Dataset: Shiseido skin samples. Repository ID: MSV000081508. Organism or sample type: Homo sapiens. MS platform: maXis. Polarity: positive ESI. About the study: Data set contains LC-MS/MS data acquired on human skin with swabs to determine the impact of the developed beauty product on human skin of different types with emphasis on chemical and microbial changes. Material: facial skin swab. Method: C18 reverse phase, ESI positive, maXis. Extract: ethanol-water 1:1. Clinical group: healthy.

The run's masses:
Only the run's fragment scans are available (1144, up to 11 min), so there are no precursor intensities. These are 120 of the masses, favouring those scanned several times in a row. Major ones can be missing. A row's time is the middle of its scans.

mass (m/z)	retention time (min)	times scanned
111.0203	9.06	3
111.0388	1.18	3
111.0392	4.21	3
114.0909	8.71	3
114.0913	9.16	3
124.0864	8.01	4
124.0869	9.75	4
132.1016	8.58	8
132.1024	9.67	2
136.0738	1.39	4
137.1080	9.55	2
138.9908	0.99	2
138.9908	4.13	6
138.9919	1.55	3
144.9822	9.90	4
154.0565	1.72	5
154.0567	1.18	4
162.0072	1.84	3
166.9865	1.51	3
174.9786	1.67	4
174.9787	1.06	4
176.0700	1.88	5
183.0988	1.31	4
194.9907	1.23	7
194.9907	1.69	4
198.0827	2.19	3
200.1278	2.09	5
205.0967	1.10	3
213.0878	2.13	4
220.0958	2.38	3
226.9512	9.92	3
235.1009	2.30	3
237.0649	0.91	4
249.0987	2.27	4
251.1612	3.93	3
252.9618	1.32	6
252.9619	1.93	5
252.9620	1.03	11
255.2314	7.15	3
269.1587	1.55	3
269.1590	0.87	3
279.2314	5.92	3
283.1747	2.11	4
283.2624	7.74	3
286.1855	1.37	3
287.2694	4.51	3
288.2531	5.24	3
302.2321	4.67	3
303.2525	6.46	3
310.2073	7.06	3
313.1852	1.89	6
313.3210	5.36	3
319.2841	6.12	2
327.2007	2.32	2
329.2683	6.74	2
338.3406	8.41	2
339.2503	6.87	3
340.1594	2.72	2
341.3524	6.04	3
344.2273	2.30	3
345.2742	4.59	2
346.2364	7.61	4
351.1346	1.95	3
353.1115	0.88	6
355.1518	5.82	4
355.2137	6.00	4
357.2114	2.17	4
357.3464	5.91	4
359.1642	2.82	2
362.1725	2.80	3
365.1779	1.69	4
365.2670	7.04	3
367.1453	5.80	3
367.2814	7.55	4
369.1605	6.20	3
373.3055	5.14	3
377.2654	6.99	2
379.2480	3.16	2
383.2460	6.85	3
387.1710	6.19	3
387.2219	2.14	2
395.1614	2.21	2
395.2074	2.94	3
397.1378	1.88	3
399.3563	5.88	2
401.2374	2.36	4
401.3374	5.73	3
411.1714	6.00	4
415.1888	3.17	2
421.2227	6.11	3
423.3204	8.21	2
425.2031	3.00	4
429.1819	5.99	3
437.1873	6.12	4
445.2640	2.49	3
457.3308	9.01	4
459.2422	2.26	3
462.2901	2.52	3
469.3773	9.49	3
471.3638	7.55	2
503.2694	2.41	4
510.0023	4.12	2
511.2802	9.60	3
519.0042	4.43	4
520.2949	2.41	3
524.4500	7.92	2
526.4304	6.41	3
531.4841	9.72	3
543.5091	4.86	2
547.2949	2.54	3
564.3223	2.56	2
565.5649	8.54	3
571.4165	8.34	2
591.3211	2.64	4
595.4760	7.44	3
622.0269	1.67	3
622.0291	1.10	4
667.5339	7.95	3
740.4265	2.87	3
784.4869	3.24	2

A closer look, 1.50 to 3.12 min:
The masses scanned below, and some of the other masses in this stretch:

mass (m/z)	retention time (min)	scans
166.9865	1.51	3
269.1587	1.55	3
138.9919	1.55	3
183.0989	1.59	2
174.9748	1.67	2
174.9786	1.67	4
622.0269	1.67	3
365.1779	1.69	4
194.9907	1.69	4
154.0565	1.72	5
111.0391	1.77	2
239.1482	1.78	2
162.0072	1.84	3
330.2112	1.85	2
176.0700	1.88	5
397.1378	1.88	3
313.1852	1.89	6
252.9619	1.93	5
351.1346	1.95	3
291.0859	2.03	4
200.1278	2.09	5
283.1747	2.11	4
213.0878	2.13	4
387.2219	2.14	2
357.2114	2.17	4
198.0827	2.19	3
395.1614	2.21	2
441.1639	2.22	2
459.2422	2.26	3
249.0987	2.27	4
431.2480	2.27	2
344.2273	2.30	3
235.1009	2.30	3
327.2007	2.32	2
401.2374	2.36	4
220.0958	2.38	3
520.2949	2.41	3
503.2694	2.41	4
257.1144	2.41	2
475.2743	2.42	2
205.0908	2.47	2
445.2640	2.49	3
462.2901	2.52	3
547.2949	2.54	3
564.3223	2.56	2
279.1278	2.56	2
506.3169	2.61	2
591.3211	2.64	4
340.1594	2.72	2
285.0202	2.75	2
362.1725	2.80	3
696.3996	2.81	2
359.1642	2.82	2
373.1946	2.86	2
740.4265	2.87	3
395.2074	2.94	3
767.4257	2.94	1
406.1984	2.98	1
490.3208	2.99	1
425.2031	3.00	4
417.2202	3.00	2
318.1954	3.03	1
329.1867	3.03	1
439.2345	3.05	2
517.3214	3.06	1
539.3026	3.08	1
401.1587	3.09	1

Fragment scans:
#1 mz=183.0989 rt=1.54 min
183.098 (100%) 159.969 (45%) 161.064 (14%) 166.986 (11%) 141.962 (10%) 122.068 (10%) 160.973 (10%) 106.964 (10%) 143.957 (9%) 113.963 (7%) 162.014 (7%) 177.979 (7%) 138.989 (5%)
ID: Reads as inorganic or metal-containing ion. This scan alone may not settle the call. Estimated probability 0.77.

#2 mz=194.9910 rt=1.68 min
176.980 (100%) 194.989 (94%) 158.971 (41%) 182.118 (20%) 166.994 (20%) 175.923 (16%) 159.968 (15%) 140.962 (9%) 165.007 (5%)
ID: Ion formula C6H4NaO6+; adduct and structure open. This scan alone may not settle the call. Estimated probability 0.97.
Peak formulas, by exact mass: 166.994: C5H4NaO5+ (loss of CO) | 194.989: precursor
Candidates for C6H4O6 [M+Na]+, with the chance of each: Tetrahydroxyquinone, O=C1C(O)=C(O)C(=O)C(O)=C1O: 0.13 | 3,5-dihydroxy-4-oxo-4H-pyran-2-carboxylic acid, O=C(O)c1occ(O)c(=O)c1O: 0.08 | none of these: 0.79

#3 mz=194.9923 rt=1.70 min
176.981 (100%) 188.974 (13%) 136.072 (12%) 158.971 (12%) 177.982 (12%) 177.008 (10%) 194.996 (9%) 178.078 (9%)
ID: Likely formula C6H4O6 ([M+Na]+, ion C6H4NaO6+). This scan alone may not settle the call. Estimated probability 0.90.
Candidates for C6H4O6 [M+Na]+, with the chance of each: Tetrahydroxyquinone, O=C1C(O)=C(O)C(=O)C(O)=C1O: 0.20 | 3,5-dihydroxy-4-oxo-4H-pyran-2-carboxylic acid, O=C(O)c1occ(O)c(=O)c1O: 0.09 | 4-hydroxyfuran-2,3-dicarboxylic acid, O=C(O)c1occ(O)c1C(=O)O: 0.06 | 3-hydroxyfuran-2,4-dicarboxylic acid, O=C(O)c1coc(C(=O)O)c1O (in silico): 0.03 | none of these: 0.62

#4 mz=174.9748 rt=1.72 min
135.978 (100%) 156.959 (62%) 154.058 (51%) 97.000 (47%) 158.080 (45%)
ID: Reads as inorganic or metal-containing ion. This scan alone may not settle the call. Estimated probability 0.73.

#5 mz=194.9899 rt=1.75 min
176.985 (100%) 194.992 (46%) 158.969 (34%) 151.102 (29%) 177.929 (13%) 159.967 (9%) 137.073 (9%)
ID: Ion formula C6H4NaO6+; adduct and structure open. This scan alone may not settle the call.

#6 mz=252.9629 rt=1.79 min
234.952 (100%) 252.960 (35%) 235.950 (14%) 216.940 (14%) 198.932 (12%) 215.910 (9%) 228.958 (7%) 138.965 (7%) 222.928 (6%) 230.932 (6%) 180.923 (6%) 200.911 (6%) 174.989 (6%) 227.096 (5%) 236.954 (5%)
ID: Reads as inorganic or metal-containing ion. Estimated probability 0.80.

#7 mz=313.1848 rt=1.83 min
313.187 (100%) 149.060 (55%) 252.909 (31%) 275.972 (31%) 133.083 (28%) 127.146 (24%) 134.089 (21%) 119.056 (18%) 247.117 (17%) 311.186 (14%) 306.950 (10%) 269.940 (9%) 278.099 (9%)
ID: Best ion formula, uncertain: C13H29O8+. This scan alone may not settle the call.

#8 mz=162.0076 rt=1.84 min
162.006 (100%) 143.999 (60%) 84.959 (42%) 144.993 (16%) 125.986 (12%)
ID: Reads as inorganic or metal-containing ion. Estimated probability 0.80.

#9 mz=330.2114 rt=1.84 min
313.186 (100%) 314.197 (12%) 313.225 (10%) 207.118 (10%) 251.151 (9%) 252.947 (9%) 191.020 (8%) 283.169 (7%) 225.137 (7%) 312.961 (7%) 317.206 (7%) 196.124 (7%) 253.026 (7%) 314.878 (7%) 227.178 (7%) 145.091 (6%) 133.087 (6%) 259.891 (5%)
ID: Best ion formula, uncertain: C13H32NO8+. Another ion of the same compound would help confirm this. Estimated probability 0.84.
Peak formulas, by exact mass: 133.087: C6H13O3+ | 251.151: C11H23O6+ | 313.186: C13H29O8+ (loss of NH3)

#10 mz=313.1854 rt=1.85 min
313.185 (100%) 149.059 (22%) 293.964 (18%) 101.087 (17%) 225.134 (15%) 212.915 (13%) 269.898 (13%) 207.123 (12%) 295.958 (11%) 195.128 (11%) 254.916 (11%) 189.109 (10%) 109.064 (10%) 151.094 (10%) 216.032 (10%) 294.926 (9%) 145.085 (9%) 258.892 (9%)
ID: Ion formula C13H29O8+; adduct and structure open. This scan alone may not settle the call.

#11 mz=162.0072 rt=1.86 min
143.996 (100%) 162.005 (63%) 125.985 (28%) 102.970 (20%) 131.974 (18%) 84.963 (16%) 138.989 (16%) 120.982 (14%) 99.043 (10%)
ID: Reads as inorganic or metal-containing ion. Estimated probability 0.80.

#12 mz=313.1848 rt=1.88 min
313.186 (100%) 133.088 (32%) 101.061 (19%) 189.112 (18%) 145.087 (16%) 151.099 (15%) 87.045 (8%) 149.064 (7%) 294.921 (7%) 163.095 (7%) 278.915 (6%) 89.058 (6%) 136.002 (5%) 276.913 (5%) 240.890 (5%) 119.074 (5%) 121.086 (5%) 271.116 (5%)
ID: Likely formula C13H28O8 ([M+H]+, ion C13H29O8+). This scan alone may not settle the call. Estimated probability 0.92.
Peak formulas, by exact mass: 87.045: C4H7O2+ | 89.058: C4H9O2+ | 101.061: C5H9O2+ | 121.086: C5H13O3+ | 133.088: C6H13O3+ | 145.087: C7H13O3+ | 163.095: C7H15O4+ | 313.186: precursor
Candidates for C13H28O8 [M+H]+, with the chance of each: OCCOCCOCCOCC(O)COCCOCCO (in silico): 0.09 | pentaerythritol ethoxylate (3/4 EO/OH), OCCOCC(COCCO)(COCCO)COCCO: 0.05 | OCCOCCOCCOCCOCC(O)COCCO (in silico): 0.03 | none of these: 0.83

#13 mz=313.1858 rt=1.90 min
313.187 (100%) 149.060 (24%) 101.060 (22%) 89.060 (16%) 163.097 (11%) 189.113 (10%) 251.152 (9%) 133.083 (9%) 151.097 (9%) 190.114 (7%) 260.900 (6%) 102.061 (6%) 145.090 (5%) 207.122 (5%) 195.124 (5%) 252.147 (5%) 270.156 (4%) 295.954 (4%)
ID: Best ion formula, uncertain: C13H29O8+. Estimated probability 0.51.
Peak formulas, by exact mass: 89.060: C4H9O2+ | 101.060: C5H9O2+ | 149.060: C9H9O2+ | 151.097: C6H15O4+ | 163.097: C7H15O4+ | 195.124: C8H19O5+ | 207.122: C9H19O5+ | 251.152: C11H23O6+ (loss of C2H6O2) | 313.187: precursor
Candidates for C13H28O8 [M+H]+, with the chance of each: pentaerythritol ethoxylate (3/4 EO/OH), OCCOCC(COCCO)(COCCO)COCCO: 0.34 | OCCOCCOCCOCC(CO)OCCOCCO: 0.06 | none of these: 0.60

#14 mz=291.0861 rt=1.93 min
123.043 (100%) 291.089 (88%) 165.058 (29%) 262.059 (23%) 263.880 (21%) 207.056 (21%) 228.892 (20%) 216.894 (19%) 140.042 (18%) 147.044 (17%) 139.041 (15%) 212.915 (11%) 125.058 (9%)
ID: Tentatively epicatechin, Oc1cc(O)c2c(c1)OC(c1ccc(O)c(O)c1)C(O)C2 or a related isomer (C15H14O6, [M+H]+).

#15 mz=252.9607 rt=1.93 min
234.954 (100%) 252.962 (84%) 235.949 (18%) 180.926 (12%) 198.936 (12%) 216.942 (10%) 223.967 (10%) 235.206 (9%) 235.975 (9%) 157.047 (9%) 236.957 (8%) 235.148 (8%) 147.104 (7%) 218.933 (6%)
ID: Reads as inorganic or metal-containing ion. This scan alone may not settle the call. Estimated probability 0.71.

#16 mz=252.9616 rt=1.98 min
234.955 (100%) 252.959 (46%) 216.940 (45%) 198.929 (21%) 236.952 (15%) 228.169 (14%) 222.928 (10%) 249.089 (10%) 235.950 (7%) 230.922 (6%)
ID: Reads as inorganic or metal-containing ion. Estimated probability 0.80.

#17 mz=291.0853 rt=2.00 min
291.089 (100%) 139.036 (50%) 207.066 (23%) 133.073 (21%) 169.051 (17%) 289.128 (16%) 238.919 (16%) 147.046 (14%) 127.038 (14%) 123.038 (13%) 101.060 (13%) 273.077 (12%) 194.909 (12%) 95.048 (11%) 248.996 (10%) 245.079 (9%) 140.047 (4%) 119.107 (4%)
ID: Best ion formula, uncertain: C15H15O6+.

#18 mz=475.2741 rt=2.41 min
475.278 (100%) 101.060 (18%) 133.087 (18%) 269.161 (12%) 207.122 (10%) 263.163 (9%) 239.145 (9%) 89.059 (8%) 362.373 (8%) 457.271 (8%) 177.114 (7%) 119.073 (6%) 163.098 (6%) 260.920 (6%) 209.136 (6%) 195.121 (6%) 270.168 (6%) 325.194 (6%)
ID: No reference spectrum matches. No confident formula. Small ions: 89.059 C4H9O2+. Often a marker: 89.059 (polyethylene glycol unit); isomers are possible.

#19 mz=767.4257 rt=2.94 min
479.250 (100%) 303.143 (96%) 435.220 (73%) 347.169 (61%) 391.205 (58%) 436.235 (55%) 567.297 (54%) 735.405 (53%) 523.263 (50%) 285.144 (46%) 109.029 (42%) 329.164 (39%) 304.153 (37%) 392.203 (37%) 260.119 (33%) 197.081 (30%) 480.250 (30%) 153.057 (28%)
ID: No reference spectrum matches. No confident formula. Mass differences fit CH4O to 735.405.

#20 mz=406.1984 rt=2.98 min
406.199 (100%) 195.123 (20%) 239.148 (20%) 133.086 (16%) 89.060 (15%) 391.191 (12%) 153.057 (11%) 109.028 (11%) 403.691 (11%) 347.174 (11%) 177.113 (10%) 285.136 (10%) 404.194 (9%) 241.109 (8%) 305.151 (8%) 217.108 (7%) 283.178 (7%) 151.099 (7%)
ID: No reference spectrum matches. Candidate ion formulas, none certain: C20H28N3O6+ 0.15. Small ions: 89.060 C4H9O2+. Often a marker: 89.060 (polyethylene glycol unit); isomers are possible.

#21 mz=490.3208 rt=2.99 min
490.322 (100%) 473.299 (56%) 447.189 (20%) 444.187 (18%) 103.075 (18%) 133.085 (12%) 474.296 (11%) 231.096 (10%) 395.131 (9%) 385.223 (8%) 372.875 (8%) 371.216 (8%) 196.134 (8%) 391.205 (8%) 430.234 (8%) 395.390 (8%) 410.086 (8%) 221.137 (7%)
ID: Ion formula C21H48NO11+; adduct and structure open. This scan alone may not settle the call.

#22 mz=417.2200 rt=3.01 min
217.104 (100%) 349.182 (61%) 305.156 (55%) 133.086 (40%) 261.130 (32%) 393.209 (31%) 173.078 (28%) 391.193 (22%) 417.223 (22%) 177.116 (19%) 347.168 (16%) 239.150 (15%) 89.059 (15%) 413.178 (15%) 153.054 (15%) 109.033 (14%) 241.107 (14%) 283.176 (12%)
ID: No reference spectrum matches. No confident formula. Small ions: 89.059 C4H9O2+.

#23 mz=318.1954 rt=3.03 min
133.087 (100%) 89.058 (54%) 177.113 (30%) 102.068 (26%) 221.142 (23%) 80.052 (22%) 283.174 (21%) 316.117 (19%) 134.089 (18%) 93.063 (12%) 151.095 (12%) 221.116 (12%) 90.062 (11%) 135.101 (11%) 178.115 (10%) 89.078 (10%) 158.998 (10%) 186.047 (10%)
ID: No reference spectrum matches. No confident formula. Small ions: 89.058 C4H9O2+. Often a marker: 89.058 (polyethylene glycol unit); isomers are possible.

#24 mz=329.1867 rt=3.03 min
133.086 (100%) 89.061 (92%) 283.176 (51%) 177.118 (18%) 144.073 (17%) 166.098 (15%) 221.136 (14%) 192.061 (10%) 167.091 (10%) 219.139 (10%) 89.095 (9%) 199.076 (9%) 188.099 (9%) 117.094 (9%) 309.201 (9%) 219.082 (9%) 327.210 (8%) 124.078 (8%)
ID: Best ion formula, uncertain: C19H25N2O3+. This scan alone may not settle the call. Estimated probability 0.68.
Peak formulas, by exact mass: 89.095: C5H13O+ | 199.076: C13H11O2+ | 219.082: C16H11O+ | 219.139: C14H19O2+

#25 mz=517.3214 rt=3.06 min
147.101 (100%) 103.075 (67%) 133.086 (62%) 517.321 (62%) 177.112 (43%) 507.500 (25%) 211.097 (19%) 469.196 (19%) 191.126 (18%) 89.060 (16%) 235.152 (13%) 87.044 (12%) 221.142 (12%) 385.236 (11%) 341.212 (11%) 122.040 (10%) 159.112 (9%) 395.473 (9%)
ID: Likely formula C23H48O12 ([M+H]+, ion C23H49O12+). Estimated probability 0.73. Class: Organooxygen compounds.
Peak formulas, by exact mass: 87.044: C4H7O2+ | 89.060: C4H9O2+ | 103.075: C5H11O2+ | 133.086: C6H13O3+ | 147.101: C7H15O3+ | 177.112: C8H17O4+ | 191.126: C9H19O4+ | 211.097: C11H15O4+ | 235.152: C11H23O5+ | 517.321: precursor

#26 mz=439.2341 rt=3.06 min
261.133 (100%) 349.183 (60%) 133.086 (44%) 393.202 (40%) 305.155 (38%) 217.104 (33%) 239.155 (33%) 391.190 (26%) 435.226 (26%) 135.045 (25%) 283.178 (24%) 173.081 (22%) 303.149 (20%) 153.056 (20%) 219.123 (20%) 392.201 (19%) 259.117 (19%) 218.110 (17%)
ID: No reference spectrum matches. Candidate ion formulas, none certain: C24H31N4O4+ 0.11.

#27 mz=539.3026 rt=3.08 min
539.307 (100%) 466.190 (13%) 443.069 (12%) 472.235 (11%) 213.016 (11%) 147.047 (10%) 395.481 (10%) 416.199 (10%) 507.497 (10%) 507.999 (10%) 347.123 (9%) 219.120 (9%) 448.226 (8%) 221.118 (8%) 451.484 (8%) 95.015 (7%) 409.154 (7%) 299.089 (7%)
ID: Appears at about the same time as scan 25, and the two masses fit one molecule, C23H48O12, as [M+H]+ there and [M+Na]+ here. So this ion is probably C23H48NaO12+.

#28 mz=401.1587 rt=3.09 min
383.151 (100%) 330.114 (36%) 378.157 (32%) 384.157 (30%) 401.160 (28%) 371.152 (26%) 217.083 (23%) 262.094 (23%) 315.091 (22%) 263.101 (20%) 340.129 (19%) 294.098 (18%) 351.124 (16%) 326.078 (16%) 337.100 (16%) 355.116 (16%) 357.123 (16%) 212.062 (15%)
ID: Best ion formula, uncertain: C22H25O7+. This scan alone may not settle the call. Much of the strong signal is not assigned to this ion.

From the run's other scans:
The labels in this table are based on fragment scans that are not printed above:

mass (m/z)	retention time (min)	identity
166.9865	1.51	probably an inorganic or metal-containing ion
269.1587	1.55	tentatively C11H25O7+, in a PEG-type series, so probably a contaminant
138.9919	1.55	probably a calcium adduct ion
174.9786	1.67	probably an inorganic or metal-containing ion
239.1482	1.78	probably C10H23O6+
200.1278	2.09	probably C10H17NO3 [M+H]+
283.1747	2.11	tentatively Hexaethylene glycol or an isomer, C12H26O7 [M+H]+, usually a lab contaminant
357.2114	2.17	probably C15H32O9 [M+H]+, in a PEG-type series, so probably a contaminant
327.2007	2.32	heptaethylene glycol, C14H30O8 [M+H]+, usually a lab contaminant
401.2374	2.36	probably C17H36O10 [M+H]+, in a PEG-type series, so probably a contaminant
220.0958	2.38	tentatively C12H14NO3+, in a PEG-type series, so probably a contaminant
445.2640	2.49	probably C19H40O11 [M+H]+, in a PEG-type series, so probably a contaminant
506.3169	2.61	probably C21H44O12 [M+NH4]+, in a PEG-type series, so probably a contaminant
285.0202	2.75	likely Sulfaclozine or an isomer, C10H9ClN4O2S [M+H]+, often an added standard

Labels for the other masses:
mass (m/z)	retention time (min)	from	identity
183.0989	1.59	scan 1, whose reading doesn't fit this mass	unlabelled
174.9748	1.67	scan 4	probably an inorganic or metal-containing ion
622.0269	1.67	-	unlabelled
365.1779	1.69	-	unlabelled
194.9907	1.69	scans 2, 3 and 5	probably C6H4O6 [M+Na]+
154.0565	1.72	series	likely an ethoxylated polymer, one of a series 44.026 Da apart in neutral mass
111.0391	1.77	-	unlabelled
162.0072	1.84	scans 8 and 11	probably an inorganic or metal-containing ion
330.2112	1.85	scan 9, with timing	probably [M+NH4]+ of the molecule that gives 313.1852 (C13H28O8), in a PEG-type series, so probably a contaminant
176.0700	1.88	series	likely an ethoxylated polymer, one of a series 44.026 Da apart in neutral mass
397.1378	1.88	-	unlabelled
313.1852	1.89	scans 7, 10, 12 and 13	probably C13H28O8 [M+H]+, in a PEG-type series, so probably a contaminant
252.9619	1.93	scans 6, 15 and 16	probably an inorganic or metal-containing ion
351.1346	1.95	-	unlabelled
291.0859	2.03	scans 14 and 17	tentatively epicatechin or an isomer, C15H14O6 [M+H]+
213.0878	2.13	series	likely an ethoxylated polymer, one of a series 44.026 Da apart in neutral mass
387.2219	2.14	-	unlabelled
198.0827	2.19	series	likely an ethoxylated polymer, one of a series 44.026 Da apart in neutral mass
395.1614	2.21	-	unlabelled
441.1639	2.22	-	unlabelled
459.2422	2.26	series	likely an ethoxylated polymer, one of a series 44.026 Da apart in neutral mass
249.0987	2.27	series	likely an ethoxylated polymer, one of a series 44.026 Da apart in neutral mass
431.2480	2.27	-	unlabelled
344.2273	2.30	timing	probably [M+NH4]+ of the molecule that gives 327.2007 (heptaethylene glycol), usually a lab contaminant
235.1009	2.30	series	likely an ethoxylated polymer, one of a series 44.026 Da apart in neutral mass
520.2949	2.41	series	likely an ethoxylated polymer, one of a series 44.026 Da apart in neutral mass
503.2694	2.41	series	likely an ethoxylated polymer, one of a series 44.026 Da apart in neutral mass
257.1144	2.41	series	likely an ethoxylated polymer, one of a series 44.026 Da apart in neutral mass
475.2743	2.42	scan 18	unlabelled
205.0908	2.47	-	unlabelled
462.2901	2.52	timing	probably [M+NH4]+ of the molecule that gives 445.2640 (C19H40O11), in a PEG-type series, so probably a contaminant
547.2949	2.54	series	likely an ethoxylated polymer, one of a series 44.026 Da apart in neutral mass
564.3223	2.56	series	likely an ethoxylated polymer, one of a series 44.026 Da apart in neutral mass
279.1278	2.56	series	likely an ethoxylated polymer, one of a series 44.026 Da apart in neutral mass
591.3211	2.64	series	likely an ethoxylated polymer, one of a series 44.026 Da apart in neutral mass
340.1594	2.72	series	likely an ethoxylated polymer, one of a series 44.026 Da apart in neutral mass
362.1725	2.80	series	likely an ethoxylated polymer, one of a series 44.026 Da apart in neutral mass
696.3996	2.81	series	likely an ethoxylated polymer, one of a series 44.026 Da apart in neutral mass
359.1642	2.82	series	likely an ethoxylated polymer, one of a series 44.026 Da apart in neutral mass
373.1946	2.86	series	likely an ethoxylated polymer, one of a series 44.026 Da apart in neutral mass
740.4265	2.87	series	likely an ethoxylated polymer, one of a series 44.026 Da apart in neutral mass
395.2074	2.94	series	likely an ethoxylated polymer, one of a series 44.026 Da apart in neutral mass
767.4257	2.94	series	likely an ethoxylated polymer, one of a series 44.026 Da apart in neutral mass
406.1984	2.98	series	likely an ethoxylated polymer, one of a series 44.026 Da apart in neutral mass
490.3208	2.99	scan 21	probably C21H48NO11+
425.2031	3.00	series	likely an ethoxylated polymer, one of a series 44.026 Da apart in neutral mass
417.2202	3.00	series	likely an ethoxylated polymer, one of a series 44.026 Da apart in neutral mass
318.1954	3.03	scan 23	unlabelled
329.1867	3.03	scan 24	tentatively C19H25N2O3+
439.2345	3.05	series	likely an ethoxylated polymer, one of a series 44.026 Da apart in neutral mass
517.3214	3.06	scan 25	probably C23H48O12 [M+H]+
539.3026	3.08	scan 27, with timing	probably [M+Na]+ of the molecule that gives 517.3214 (C23H48O12)
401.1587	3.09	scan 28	tentatively C22H25O7+ (the spectrum may be mixed)

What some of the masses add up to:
- At 1.89 min, 2 masses probably come from one molecule, C13H28O8, in a PEG-type series, so probably a contaminant: 313.1852 [M+H]+ and 330.2112 [M+NH4]+.
- At 2.32 min, 2 masses probably come from one molecule, heptaethylene glycol (C14H30O8), usually a lab contaminant: 327.2007 [M+H]+ and 344.2273 [M+NH4]+.
- At 2.49 min, 2 masses probably come from one molecule, C19H40O11, in a PEG-type series, so probably a contaminant: 445.2640 [M+H]+ and 462.2901 [M+NH4]+.
- At 3.06 min, 2 masses probably come from one molecule, C23H48O12: 517.3214 [M+H]+ and 539.3026 [M+Na]+.